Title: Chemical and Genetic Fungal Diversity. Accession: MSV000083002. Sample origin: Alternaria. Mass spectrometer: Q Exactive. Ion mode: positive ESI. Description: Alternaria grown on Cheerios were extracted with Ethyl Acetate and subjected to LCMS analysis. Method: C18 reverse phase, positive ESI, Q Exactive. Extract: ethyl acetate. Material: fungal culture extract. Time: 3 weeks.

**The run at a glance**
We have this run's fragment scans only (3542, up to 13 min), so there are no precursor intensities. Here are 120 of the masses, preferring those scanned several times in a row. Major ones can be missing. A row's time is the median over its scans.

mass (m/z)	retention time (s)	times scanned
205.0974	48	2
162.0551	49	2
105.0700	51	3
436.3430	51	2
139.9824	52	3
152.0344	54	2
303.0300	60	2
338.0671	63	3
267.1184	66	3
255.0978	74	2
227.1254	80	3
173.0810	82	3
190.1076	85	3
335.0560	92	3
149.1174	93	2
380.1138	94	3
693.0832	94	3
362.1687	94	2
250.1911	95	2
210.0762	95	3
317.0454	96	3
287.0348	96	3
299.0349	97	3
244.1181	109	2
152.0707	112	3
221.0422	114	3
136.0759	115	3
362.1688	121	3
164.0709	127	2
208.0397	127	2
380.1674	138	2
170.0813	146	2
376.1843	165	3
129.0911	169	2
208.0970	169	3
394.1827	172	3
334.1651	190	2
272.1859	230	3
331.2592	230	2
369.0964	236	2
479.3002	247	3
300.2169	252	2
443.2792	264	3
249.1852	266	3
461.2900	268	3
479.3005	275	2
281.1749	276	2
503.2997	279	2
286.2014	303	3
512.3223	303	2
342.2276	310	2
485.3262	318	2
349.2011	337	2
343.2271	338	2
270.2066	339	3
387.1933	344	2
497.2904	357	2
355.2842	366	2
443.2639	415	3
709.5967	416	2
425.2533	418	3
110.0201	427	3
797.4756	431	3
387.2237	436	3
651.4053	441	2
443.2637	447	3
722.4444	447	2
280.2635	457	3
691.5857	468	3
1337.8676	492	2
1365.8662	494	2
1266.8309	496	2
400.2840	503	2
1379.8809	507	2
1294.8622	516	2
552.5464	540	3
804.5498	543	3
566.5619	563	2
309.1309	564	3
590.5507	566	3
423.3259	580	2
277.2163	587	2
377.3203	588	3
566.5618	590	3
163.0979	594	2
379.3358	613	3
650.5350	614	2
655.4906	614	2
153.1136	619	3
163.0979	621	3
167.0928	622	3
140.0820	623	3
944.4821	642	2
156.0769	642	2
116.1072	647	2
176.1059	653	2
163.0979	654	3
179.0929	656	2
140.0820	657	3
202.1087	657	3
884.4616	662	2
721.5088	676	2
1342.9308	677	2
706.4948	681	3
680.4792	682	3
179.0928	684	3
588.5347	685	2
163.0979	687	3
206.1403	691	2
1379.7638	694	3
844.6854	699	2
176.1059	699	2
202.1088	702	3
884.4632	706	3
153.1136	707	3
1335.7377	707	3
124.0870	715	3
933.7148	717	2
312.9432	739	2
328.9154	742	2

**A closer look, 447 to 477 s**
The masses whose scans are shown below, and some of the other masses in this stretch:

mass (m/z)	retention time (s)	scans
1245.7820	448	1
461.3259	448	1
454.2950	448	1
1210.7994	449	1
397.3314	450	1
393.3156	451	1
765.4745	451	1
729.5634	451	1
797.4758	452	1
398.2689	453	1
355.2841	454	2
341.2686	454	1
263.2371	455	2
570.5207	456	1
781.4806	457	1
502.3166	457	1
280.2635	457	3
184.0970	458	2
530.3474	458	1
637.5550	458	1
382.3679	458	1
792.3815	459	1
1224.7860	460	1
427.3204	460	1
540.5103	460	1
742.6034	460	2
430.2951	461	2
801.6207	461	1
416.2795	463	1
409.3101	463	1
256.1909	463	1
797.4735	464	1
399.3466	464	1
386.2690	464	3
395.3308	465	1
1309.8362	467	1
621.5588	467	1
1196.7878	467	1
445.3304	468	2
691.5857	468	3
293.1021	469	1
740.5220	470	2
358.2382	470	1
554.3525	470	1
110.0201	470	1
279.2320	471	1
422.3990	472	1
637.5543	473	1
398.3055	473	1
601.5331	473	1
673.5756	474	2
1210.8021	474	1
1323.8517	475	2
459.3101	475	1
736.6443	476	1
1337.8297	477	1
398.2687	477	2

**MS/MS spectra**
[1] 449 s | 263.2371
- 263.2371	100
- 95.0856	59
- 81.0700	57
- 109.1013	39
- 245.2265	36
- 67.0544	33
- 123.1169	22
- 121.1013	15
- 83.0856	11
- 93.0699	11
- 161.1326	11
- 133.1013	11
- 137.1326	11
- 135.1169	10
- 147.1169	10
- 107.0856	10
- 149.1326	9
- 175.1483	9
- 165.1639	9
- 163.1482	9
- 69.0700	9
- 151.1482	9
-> Ion formula C18H31O+; adduct and structure open.
Fragment ions:
  67.0544 C5H7+ (loss of C13H24O)
  69.0700 C5H9+ (loss of C13H22O)
  81.0700 C6H9+ (loss of C12H22O)
  83.0856 C6H11+ (loss of C12H20O)
  93.0699 C7H9+ (loss of C11H22O)
  95.0856 C7H11+ (loss of C11H20O)
  107.0856 C8H11+ (loss of C10H20O)
  109.1013 C8H13+ (loss of C10H18O)
  133.1013 C10H13+ (loss of C8H18O)
  135.1169 C10H15+ (loss of C8H16O)
  137.1326 C10H17+ (loss of C8H14O)
  147.1169 C11H15+ (loss of C7H16O)
  149.1326 C11H17+ (loss of C7H14O)
  151.1482 C11H19+ (loss of C7H12O)
  161.1326 C12H17+ (loss of C6H14O)
  163.1482 C12H19+ (loss of C6H12O)
  165.1639 C12H21+ (loss of C6H10O)
  175.1483 C13H19+ (loss of C5H12O)
  245.2265 C18H29+ (loss of H2O)
  263.2371 precursor

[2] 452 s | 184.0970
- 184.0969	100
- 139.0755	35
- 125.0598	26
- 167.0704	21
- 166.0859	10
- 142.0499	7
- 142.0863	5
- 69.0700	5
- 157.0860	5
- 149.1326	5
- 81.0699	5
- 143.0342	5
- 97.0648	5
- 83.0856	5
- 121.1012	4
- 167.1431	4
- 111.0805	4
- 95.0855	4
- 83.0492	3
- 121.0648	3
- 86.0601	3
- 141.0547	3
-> Ion formula C9H14NO3+; adduct and structure open.
Fragment ions:
  69.0700 C5H9+ (loss of C4H5NO3)
  81.0699 C6H9+ (loss of C3H5NO3)
  83.0492 C5H7O+ (loss of C4H7NO2)
  83.0856 C6H11+ (loss of C3H3NO3)
  86.0601 C4H8NO+ (loss of C5H6O2)
  95.0855 C7H11+ (loss of C2H3NO3)
  97.0648 C6H9O+ (loss of C3H5NO2)
  111.0805 C7H11O+ (loss of C2H3NO2)
  121.0648 C8H9O+ (loss of CH5NO2)
  125.0598 C7H9O2+ (loss of C2H5NO)
  139.0755 C8H11O2+ (loss of CH3NO)
  141.0547 C7H9O3+ (loss of C2H5N)
  142.0499 C6H8NO3+ (loss of C3H6)
  142.0863 C7H12NO2+ (loss of C2H2O)
  157.0860 C8H13O3+ (loss of HCN)
  166.0859 C9H12NO2+ (loss of H2O)
  167.0704 C9H11O3+ (loss of NH3)
  184.0969 precursor

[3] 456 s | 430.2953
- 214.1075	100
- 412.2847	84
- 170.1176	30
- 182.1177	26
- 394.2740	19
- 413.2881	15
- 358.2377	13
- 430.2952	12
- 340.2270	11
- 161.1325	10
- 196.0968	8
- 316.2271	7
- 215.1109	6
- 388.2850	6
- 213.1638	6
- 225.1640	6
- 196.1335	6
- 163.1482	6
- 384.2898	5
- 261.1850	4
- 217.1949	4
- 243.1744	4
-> [M+H]+ of C26H39NO4; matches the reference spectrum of CCC(C)c1c(O)c(C(=O)C2C3C(C)CC(C)CC3C=CC2C2(C)OC2C)c(O)n1C.
Fragment ions:
  161.1325 C12H17+
  163.1482 C12H19+
  170.1176 C9H16NO2+ from *c1c(O)c(C(C)CC)n(C)c1O
  182.1177 C10H16NO2+
  196.0968 C10H14NO3+ from *C(=O)c1c(O)c(C(C)CC)n(C)c1O
  196.1335 C11H18NO2+
  213.1638 C16H21+
  214.1075 C10H16NO4+
  217.1949 C16H25+
  225.1640 C17H21+
  243.1744 C17H23O+ (loss of C9H17NO3)
  261.1850 C17H25O2+ from *C(=O)C1C2C(C)CC(C)CC2C=CC1C1(C)OC1C
  316.2271 C20H30NO2+ (loss of C6H10O2)
  340.2270 C22H30NO2+ (loss of C4H10O2)
  358.2377 C22H32NO3+ from *C1C=CC2CC(C)CC(C)C2C1C(=O)c1c(O)c(C(C)CC)n(C)c1O
  384.2898 C25H38NO2+ (loss of CH2O2)
  388.2850 C24H38NO3+ (loss of C2H2O)
  394.2740 C26H36NO2+ (loss of 2 H2O)
  412.2847 C26H38NO3+ (loss of H2O)
  430.2952 precursor

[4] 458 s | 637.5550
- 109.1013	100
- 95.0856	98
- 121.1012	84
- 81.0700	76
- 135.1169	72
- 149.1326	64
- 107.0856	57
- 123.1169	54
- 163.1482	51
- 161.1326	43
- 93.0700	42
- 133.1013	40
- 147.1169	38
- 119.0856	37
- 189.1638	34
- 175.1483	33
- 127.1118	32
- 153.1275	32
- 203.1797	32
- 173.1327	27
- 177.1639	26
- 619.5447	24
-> Formula only (level 4): C43H72O3, [M+H]+.
Fragment ions:
  81.0700 C6H9+
  93.0700 C7H9+
  95.0856 C7H11+
  107.0856 C8H11+
  109.1013 C8H13+
  119.0856 C9H11+
  127.1118 C8H15O+
  133.1013 C10H13+
  135.1169 C10H15+
  147.1169 C11H15+
  149.1326 C11H17+
  153.1275 C10H17O+
  161.1326 C12H17+
  163.1482 C12H19+
  173.1327 C13H17+
  175.1483 C13H19+
  177.1639 C13H21+
  189.1638 C14H21+
  203.1797 C15H23+
  619.5447 C43H71O2+ (loss of H2O)

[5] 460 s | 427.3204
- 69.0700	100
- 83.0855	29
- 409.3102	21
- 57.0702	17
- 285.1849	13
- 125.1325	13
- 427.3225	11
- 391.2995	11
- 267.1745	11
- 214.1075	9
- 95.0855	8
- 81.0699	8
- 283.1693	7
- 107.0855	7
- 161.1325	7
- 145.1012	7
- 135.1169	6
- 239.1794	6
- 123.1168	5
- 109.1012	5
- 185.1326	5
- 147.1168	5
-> Ion formula C28H43O3+; adduct and structure open. Likely class: Steroids and steroid derivatives.
Fragment ions:
  57.0702 C4H9+
  69.0700 C5H9+
  81.0699 C6H9+
  83.0855 C6H11+
  95.0855 C7H11+
  107.0855 C8H11+
  109.1012 C8H13+
  125.1325 C9H17+
  135.1169 C10H15+
  145.1012 C11H13+
  147.1168 C11H15+
  161.1325 C12H17+
  185.1326 C14H17+
  239.1794 C18H23+ (loss of C10H20O3)
  267.1745 C19H23O+ (loss of C9H20O2)
  283.1693 C19H23O2+ (loss of C9H20O)
  285.1849 C19H25O2+ (loss of C9H18O)
  391.2995 C28H39O+ (loss of 2 H2O)
  409.3102 C28H41O2+ (loss of H2O)
  427.3225 precursor

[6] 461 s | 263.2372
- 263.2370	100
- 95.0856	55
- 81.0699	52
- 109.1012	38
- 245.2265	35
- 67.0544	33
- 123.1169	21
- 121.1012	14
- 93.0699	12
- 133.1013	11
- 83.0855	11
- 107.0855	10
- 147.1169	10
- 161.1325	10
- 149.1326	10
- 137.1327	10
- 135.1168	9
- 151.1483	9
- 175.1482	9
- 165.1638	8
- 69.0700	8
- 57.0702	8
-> Ion formula C18H31O+; adduct and structure open. Possibly formed in the source.
Fragment ions:
  57.0702 C4H9+
  67.0544 C5H7+ (loss of C13H24O)
  69.0700 C5H9+ (loss of C13H22O)
  81.0699 C6H9+ (loss of C12H22O)
  83.0855 C6H11+ (loss of C12H20O)
  93.0699 C7H9+ (loss of C11H22O)
  95.0856 C7H11+ (loss of C11H20O)
  107.0855 C8H11+ (loss of C10H20O)
  109.1012 C8H13+ (loss of C10H18O)
  133.1013 C10H13+ (loss of C8H18O)
  135.1168 C10H15+ (loss of C8H16O)
  137.1327 C10H17+ (loss of C8H14O)
  147.1169 C11H15+ (loss of C7H16O)
  149.1326 C11H17+ (loss of C7H14O)
  151.1483 C11H19+ (loss of C7H12O)
  161.1325 C12H17+ (loss of C6H14O)
  165.1638 C12H21+ (loss of C6H10O)
  175.1482 C13H19+ (loss of C5H12O)
  245.2265 C18H29+ (loss of H2O)
  263.2370 precursor

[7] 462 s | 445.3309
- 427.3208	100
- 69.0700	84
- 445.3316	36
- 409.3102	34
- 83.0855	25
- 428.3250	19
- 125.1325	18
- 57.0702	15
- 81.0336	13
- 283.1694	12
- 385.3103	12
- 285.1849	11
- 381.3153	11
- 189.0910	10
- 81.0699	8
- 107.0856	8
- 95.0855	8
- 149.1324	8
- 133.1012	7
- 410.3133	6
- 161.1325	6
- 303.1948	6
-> Ion formula C28H45O4+; adduct and structure open.
Fragment ions:
  57.0702 C4H9+
  69.0700 C5H9+
  81.0336 C5H5O+
  81.0699 C6H9+
  83.0855 C6H11+
  95.0855 C7H11+
  107.0856 C8H11+
  125.1325 C9H17+
  133.1012 C10H13+
  149.1324 C11H17+
  161.1325 C12H17+
  189.0910 C12H13O2+
  285.1849 C19H25O2+ (loss of C9H20O2)
  303.1948 C19H27O3+ (loss of C9H18O)
  381.3153 C27H41O+ (loss of CH2O2 + H2O)
  385.3103 C26H41O2+ (loss of C2H4O2)
  409.3102 C28H41O2+ (loss of 2 H2O)
  427.3208 C28H43O3+ (loss of H2O)
  445.3316 precursor

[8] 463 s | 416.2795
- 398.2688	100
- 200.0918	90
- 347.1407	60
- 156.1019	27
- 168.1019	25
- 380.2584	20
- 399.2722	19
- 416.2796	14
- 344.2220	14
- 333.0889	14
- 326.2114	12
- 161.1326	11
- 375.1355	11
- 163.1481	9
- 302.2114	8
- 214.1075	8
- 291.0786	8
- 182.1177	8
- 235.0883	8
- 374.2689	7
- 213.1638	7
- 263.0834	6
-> C25H38NO4+; most likely C25H37NO4 as [M+H]+. No structure assigned.
Ranked candidates for C25H37NO4 [M+H]+:
  CC1CC(C)C2C(C=CC(C3(C)OC3C)C2C(=O)C2=C(O)C(C(C)C)N(C)C2=O)C1, p=0.30
  none of these, p=0.70
Fragment ions:
  156.1019 C8H14NO2+
  161.1326 C12H17+
  163.1481 C12H19+
  168.1019 C9H14NO2+
  182.1177 C10H16NO2+
  200.0918 C9H14NO4+
  213.1638 C16H21+
  214.1075 C10H16NO4+
  302.2114 C19H28NO2+ (loss of C6H10O2)
  326.2114 C21H28NO2+ (loss of C4H10O2)
  344.2220 C21H30NO3+ (loss of C4H8O)
  374.2689 C23H36NO3+ (loss of C2H2O)
  380.2584 C25H34NO2+ (loss of 2 H2O)
  398.2688 C25H36NO3+ (loss of H2O)
  416.2796 precursor

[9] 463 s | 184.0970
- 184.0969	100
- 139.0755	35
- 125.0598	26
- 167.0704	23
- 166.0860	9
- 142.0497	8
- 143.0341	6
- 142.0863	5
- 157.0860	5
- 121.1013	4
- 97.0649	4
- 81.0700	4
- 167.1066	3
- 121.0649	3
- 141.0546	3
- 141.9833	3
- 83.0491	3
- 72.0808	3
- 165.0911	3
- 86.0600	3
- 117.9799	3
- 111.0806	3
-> C9H14NO3+; most likely C9H13NO3 as [M+H]+. No structure assigned.
Ranked candidates for C9H13NO3 [M+H]+:
  3-Aipta, CC(=O)C1=C(O)C(C(C)C)NC1=O, p=0.15
  none of these, p=0.85
Fragment ions:
  72.0808 C4H10N+ (loss of C5H4O3)
  81.0700 C6H9+ (loss of C3H5NO3)
  83.0491 C5H7O+ (loss of C4H7NO2)
  86.0600 C4H8NO+ (loss of C5H6O2)
  97.0649 C6H9O+ (loss of C3H5NO2)
  111.0806 C7H11O+ (loss of C2H3NO2)
  121.0649 C8H9O+ (loss of CH5NO2)
  125.0598 C7H9O2+ (loss of C2H5NO)
  139.0755 C8H11O2+ (loss of CH3NO)
  141.0546 C7H9O3+ (loss of C2H5N)
  142.0497 C6H8NO3+ (loss of C3H6)
  142.0863 C7H12NO2+ (loss of C2H2O)
  157.0860 C8H13O3+ (loss of HCN)
  166.0860 C9H12NO2+ (loss of H2O)
  167.0704 C9H11O3+ (loss of NH3)
  184.0969 precursor

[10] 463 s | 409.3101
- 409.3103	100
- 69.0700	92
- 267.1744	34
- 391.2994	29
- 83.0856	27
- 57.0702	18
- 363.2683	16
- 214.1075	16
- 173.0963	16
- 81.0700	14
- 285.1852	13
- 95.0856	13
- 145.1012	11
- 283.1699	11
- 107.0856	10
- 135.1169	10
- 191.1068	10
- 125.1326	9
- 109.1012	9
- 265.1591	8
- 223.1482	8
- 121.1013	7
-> Best ion formula, uncertain: C28H41O2+.
Fragment ions:
  57.0702 C4H9+
  69.0700 C5H9+
  81.0700 C6H9+
  83.0856 C6H11+
  95.0856 C7H11+
  107.0856 C8H11+
  109.1012 C8H13+
  125.1326 C9H17+
  135.1169 C10H15+
  145.1012 C11H13+
  173.0963 C12H13O+
  191.1068 C12H15O2+
  223.1482 C17H19+ (loss of C11H22O2)
  265.1591 C19H21O+ (loss of C9H20O)
  267.1744 C19H23O+ (loss of C9H18O)
  283.1699 C19H23O2+ (loss of C9H18)
  285.1852 C19H25O2+ (loss of C9H16)
  363.2683 C26H35O+ (loss of C2H6O)
  391.2994 C28H39O+ (loss of H2O)
  409.3103 precursor

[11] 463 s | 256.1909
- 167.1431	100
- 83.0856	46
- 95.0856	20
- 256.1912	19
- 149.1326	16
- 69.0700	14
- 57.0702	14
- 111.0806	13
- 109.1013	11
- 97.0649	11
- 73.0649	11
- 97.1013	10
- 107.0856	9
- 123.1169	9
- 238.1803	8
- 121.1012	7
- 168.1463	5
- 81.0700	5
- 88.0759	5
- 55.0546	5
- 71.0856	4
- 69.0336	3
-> Ion formula C14H26NO3+; adduct and structure open.
Fragment ions:
  55.0546 C4H7+
  57.0702 C4H9+ (loss of C10H17NO3)
  69.0700 C5H9+ (loss of C9H17NO3)
  73.0649 C4H9O+ (loss of C10H17NO2)
  81.0700 C6H9+ (loss of C8H17NO3)
  83.0856 C6H11+ (loss of C8H15NO3)
  88.0759 C4H10NO+ (loss of C10H16O2)
  95.0856 C7H11+ (loss of C7H15NO3)
  97.0649 C6H9O+ (loss of C8H17NO2)
  97.1013 C7H13+ (loss of C7H13NO3)
  107.0856 C8H11+ (loss of C6H15NO3)
  109.1013 C8H13+ (loss of C6H13NO3)
  111.0806 C7H11O+ (loss of C7H15NO2)
  149.1326 C11H17+ (loss of C3H9NO3)
  167.1431 C11H19O+ (loss of C3H7NO2)
  238.1803 C14H24NO2+ (loss of H2O)
  256.1912 precursor

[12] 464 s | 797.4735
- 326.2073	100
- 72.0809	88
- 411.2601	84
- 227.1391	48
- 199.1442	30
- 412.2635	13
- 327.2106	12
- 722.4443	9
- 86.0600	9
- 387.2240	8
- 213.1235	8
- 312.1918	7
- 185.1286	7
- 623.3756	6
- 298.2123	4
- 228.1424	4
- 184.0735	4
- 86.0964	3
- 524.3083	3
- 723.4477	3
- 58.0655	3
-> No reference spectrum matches. No formula scored well. By mass alone: 86.0600 C4H8NO+, 72.0809 C4H10N+.

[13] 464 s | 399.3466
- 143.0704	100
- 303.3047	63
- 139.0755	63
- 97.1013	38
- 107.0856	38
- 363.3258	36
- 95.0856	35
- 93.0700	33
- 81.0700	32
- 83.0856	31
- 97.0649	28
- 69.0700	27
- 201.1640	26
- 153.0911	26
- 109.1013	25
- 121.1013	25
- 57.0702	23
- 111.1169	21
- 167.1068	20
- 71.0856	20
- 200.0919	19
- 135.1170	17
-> Ion formula C24H47O4+; adduct and structure open.
Fragment ions:
  57.0702 C4H9+
  69.0700 C5H9+
  71.0856 C5H11+
  81.0700 C6H9+
  83.0856 C6H11+
  93.0700 C7H9+
  95.0856 C7H11+
  97.0649 C6H9O+
  97.1013 C7H13+
  107.0856 C8H11+
  109.1013 C8H13+
  111.1169 C8H15+
  135.1170 C10H15+
  139.0755 C8H11O2+
  143.0704 C7H11O3+
  153.0911 C9H13O2+
  167.1068 C10H15O2+
  201.1640 C15H21+
  303.3047 C22H39+
  363.3258 C24H43O2+ (loss of 2 H2O)

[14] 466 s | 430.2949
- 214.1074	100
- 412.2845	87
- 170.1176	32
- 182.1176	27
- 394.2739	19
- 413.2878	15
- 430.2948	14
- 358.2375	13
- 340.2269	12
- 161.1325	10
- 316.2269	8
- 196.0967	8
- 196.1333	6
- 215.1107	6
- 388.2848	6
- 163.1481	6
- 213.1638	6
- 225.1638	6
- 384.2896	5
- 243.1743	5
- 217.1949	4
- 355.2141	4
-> [M+H]+ of C26H39NO4; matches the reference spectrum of CCC(C)c1c(O)c(C(=O)C2C3C(C)CC(C)CC3C=CC2C2(C)OC2C)c(O)n1C. Isomers are not excluded.
Fragment ions:
  161.1325 C12H17+
  163.1481 C12H19+
  170.1176 C9H16NO2+ from *c1c(O)c(C(C)CC)n(C)c1O
  182.1176 C10H16NO2+
  196.0967 C10H14NO3+ from *C(=O)c1c(O)c(C(C)CC)n(C)c1O
  196.1333 C11H18NO2+
  213.1638 C16H21+
  214.1074 C10H16NO4+
  217.1949 C16H25+
  225.1638 C17H21+
  243.1743 C17H23O+ (loss of C9H17NO3)
  316.2269 C20H30NO2+ (loss of C6H10O2)
  340.2269 C22H30NO2+ (loss of C4H10O2)
  358.2375 C22H32NO3+ from *C1C=CC2CC(C)CC(C)C2C1C(=O)c1c(O)c(C(C)CC)n(C)c1O
  384.2896 C25H38NO2+ (loss of CH2O2)
  388.2848 C24H38NO3+ (loss of C2H2O)
  394.2739 C26H36NO2+ (loss of 2 H2O)
  412.2845 C26H38NO3+ (loss of H2O)
  430.2948 precursor

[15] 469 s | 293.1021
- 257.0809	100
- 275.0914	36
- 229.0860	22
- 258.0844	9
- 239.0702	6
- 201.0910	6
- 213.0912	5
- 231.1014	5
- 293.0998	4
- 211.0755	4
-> [M+H]+, C15H16O6, COc1cc(O)c2c(c1)C1=CC(O)C(O)CC1(C)OC2=O, Altenuene [level 2].
Fragment ions:
  213.0912 C14H13O2+ (loss of CH4O4)
  229.0860 C14H13O3+ (loss of CH2O2 + H2O)
  231.1014 C14H15O3+ (loss of CH2O3)
  239.0702 C15H11O3+ (loss of 3 H2O)
  257.0809 C15H13O4+ (loss of 2 H2O)
  275.0914 C15H15O5+ (loss of H2O)
  293.0998 precursor

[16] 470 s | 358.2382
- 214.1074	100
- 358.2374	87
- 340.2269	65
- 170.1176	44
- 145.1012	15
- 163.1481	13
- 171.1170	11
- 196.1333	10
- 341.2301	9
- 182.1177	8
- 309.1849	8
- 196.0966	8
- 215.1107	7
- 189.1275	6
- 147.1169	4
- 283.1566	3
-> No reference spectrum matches. No formula scored well. Mass differences fit H2O to 340.2269. By mass alone: 171.1170 C13H15+, 170.1176 C9H16NO2+, 163.1481 C12H19+, 145.1012 C11H13+.

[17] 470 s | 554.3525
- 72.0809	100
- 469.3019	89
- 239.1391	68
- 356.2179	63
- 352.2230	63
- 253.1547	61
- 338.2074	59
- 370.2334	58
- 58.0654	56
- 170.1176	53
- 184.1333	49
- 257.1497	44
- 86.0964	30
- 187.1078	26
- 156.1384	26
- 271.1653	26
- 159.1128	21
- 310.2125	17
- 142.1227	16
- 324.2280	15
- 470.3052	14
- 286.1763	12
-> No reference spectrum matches. No formula scored well. By mass alone: 170.1176 C9H16NO2+, 159.1128 C7H15N2O2+, 156.1384 C9H18NO+, 142.1227 C8H16NO+, 86.0964 C5H12N+, 72.0809 C4H10N+, 58.0654 C3H8N+.

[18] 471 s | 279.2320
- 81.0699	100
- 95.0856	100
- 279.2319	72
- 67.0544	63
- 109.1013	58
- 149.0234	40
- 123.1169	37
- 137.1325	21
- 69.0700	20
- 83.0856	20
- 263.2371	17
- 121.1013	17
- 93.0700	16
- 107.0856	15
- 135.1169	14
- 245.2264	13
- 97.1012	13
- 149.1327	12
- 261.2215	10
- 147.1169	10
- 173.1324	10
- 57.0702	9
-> Ion formula C18H31O2+; adduct and structure open.
Fragment ions:
  57.0702 C4H9+
  67.0544 C5H7+
  69.0700 C5H9+
  81.0699 C6H9+ (loss of C12H22O2)
  83.0856 C6H11+ (loss of C12H20O2)
  93.0700 C7H9+ (loss of C11H22O2)
  95.0856 C7H11+ (loss of C11H20O2)
  97.1012 C7H13+ (loss of C11H18O2)
  107.0856 C8H11+ (loss of C10H20O2)
  109.1013 C8H13+ (loss of C10H18O2)
  135.1169 C10H15+ (loss of C8H16O2)
  137.1325 C10H17+ (loss of C8H14O2)
  147.1169 C11H15+ (loss of C7H16O2)
  149.1327 C11H17+ (loss of C7H14O2)
  261.2215 C18H29O+ (loss of H2O)
  279.2319 precursor

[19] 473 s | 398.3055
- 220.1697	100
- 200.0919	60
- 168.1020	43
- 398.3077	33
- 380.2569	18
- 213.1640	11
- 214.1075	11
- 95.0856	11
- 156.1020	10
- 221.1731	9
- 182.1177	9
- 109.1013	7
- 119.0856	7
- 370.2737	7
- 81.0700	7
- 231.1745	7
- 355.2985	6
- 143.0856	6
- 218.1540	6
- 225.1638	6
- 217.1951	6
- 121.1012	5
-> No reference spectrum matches. No formula scored well. By mass alone: 156.1020 C8H14NO2+, 143.0856 C11H11+, 119.0856 C9H11+, 109.1013 C8H13+, 95.0856 C7H11+, 81.0700 C6H9+.

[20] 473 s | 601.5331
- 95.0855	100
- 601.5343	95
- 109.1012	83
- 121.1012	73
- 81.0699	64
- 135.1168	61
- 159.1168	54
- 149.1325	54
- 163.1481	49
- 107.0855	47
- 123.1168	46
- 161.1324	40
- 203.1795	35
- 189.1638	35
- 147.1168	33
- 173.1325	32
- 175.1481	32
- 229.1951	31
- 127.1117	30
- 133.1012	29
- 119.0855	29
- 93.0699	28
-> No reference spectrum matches. Ranked ion formulas (unconfirmed): C43H69O+, score 0.76; C36H74O4P+, score 0.16. Top candidate: [M+H]+ of C43H68O. Under C43H69O+: peaks explained: 229.1951 C17H25+, 203.1795 C15H23+, 189.1638 C14H21+, 175.1481 C13H19+, 173.1325 C13H17+, 163.1481 C12H19+, 161.1324 C12H17+, 159.1168 C12H15+, 149.1325 C11H17+, 147.1168 C11H15+, 135.1168 C10H15+, 133.1012 C10H13+, 127.1117 C8H15O+, 119.0855 C9H11+, 109.1012 C8H13+, 107.0855 C8H11+, 95.0855 C7H11+, 93.0699 C7H9+, 81.0699 C6H9+.

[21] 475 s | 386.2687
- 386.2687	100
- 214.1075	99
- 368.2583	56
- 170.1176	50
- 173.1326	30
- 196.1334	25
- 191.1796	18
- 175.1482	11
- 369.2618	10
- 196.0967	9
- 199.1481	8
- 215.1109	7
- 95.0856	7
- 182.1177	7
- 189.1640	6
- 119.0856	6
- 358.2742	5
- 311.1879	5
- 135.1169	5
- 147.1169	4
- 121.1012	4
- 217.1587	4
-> C24H36NO3+; most likely C24H35NO3 as [M+H]+. No structure assigned.
Fragment ions:
  95.0856 C7H11+
  119.0856 C9H11+
  135.1169 C10H15+
  147.1169 C11H15+
  170.1176 C9H16NO2+
  173.1326 C13H17+
  175.1482 C13H19+
  182.1177 C10H16NO2+
  189.1640 C14H21+ (loss of C10H15NO3)
  191.1796 C14H23+ (loss of C10H13NO3)
  196.0967 C10H14NO3+ (loss of C14H22)
  196.1334 C11H18NO2+ (loss of C13H18O)
  199.1481 C15H19+ (loss of C9H17NO3)
  217.1587 C15H21O+ (loss of C9H15NO2)
  358.2742 C23H36NO2+ (loss of CO)
  368.2583 C24H34NO2+ (loss of H2O)
  386.2687 precursor

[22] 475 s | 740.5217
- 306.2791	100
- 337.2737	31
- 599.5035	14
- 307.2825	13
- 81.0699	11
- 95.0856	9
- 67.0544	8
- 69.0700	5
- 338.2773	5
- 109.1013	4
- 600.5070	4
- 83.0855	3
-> [M+H]+ of C41H74NO8P; a weak lead is LNAPE 18:2/N-18:2, CCCCCC=CCC=CCCCCCCCC(=O)NCCOP(=O)(O)OCC(O)COC(=O)CCCCCCCC=CCC=CCCCCC or something close to it. Likely class: Glycerophospholipids.
Fragment ions:
  67.0544 C5H7+
  69.0700 C5H9+
  81.0699 C6H9+
  95.0856 C7H11+
  109.1013 C8H13+
  306.2791 C20H36NO+
  337.2737 C21H37O3+
  599.5035 C39H67O4+ (loss of C2H8NO4P)

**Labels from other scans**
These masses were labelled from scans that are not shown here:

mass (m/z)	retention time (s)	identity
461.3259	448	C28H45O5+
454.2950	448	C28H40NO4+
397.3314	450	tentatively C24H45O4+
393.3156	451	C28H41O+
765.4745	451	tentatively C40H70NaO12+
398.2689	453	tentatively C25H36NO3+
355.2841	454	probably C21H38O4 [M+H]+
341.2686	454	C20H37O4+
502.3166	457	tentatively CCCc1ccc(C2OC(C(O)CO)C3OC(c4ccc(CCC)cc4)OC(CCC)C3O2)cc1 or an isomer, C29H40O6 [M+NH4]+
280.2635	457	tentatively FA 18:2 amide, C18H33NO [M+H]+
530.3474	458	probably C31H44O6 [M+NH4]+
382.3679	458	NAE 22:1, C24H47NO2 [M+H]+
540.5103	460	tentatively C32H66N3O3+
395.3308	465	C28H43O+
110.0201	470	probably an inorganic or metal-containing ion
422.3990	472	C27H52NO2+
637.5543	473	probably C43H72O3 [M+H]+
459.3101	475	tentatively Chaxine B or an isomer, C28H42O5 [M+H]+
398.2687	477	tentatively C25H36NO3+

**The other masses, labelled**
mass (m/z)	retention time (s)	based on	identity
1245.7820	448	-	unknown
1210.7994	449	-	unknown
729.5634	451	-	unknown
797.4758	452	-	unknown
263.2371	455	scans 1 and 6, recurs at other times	C18H31O+ (perhaps background, or a peak's tail)
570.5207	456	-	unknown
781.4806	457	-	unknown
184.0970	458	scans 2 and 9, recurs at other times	probably C9H13NO3 [M+H]+ (perhaps background, or a peak's tail)
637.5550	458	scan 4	probably C43H72O3 [M+H]+
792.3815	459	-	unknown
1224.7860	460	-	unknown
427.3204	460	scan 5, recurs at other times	C28H43O3+ (perhaps background, or a peak's tail)
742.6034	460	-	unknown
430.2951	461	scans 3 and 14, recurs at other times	putatively CCC(C)c1c(O)c(C(=O)C2C3C(C)CC(C)CC3C=CC2C2(C)OC2C)c(O)n1C, C26H39NO4 [M+H]+ (perhaps background, or a peak's tail)
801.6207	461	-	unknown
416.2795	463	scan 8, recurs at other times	probably C25H37NO4 [M+H]+ (perhaps background, or a peak's tail)
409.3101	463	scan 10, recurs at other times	tentatively C28H41O2+ (perhaps background, or a peak's tail)
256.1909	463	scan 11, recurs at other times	C14H26NO3+ (perhaps background, or a peak's tail)
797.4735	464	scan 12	unknown
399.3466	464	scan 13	C24H47O4+
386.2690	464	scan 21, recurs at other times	probably C24H35NO3 [M+H]+ (perhaps background, or a peak's tail)
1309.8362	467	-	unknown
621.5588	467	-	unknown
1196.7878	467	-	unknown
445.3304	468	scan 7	C28H45O4+
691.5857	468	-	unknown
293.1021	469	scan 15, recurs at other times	putatively Altenuene, C15H16O6 [M+H]+ (perhaps background, or a peak's tail)
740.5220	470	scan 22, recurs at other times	tentatively LNAPE 18:2/N-18:2 or an isomer, C41H74NO8P [M+H]+ (perhaps background, or a peak's tail)
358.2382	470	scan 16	unknown
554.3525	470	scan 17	unknown
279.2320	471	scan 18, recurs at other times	C18H31O2+ (perhaps background, or a peak's tail)
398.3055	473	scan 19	unknown
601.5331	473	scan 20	unknown
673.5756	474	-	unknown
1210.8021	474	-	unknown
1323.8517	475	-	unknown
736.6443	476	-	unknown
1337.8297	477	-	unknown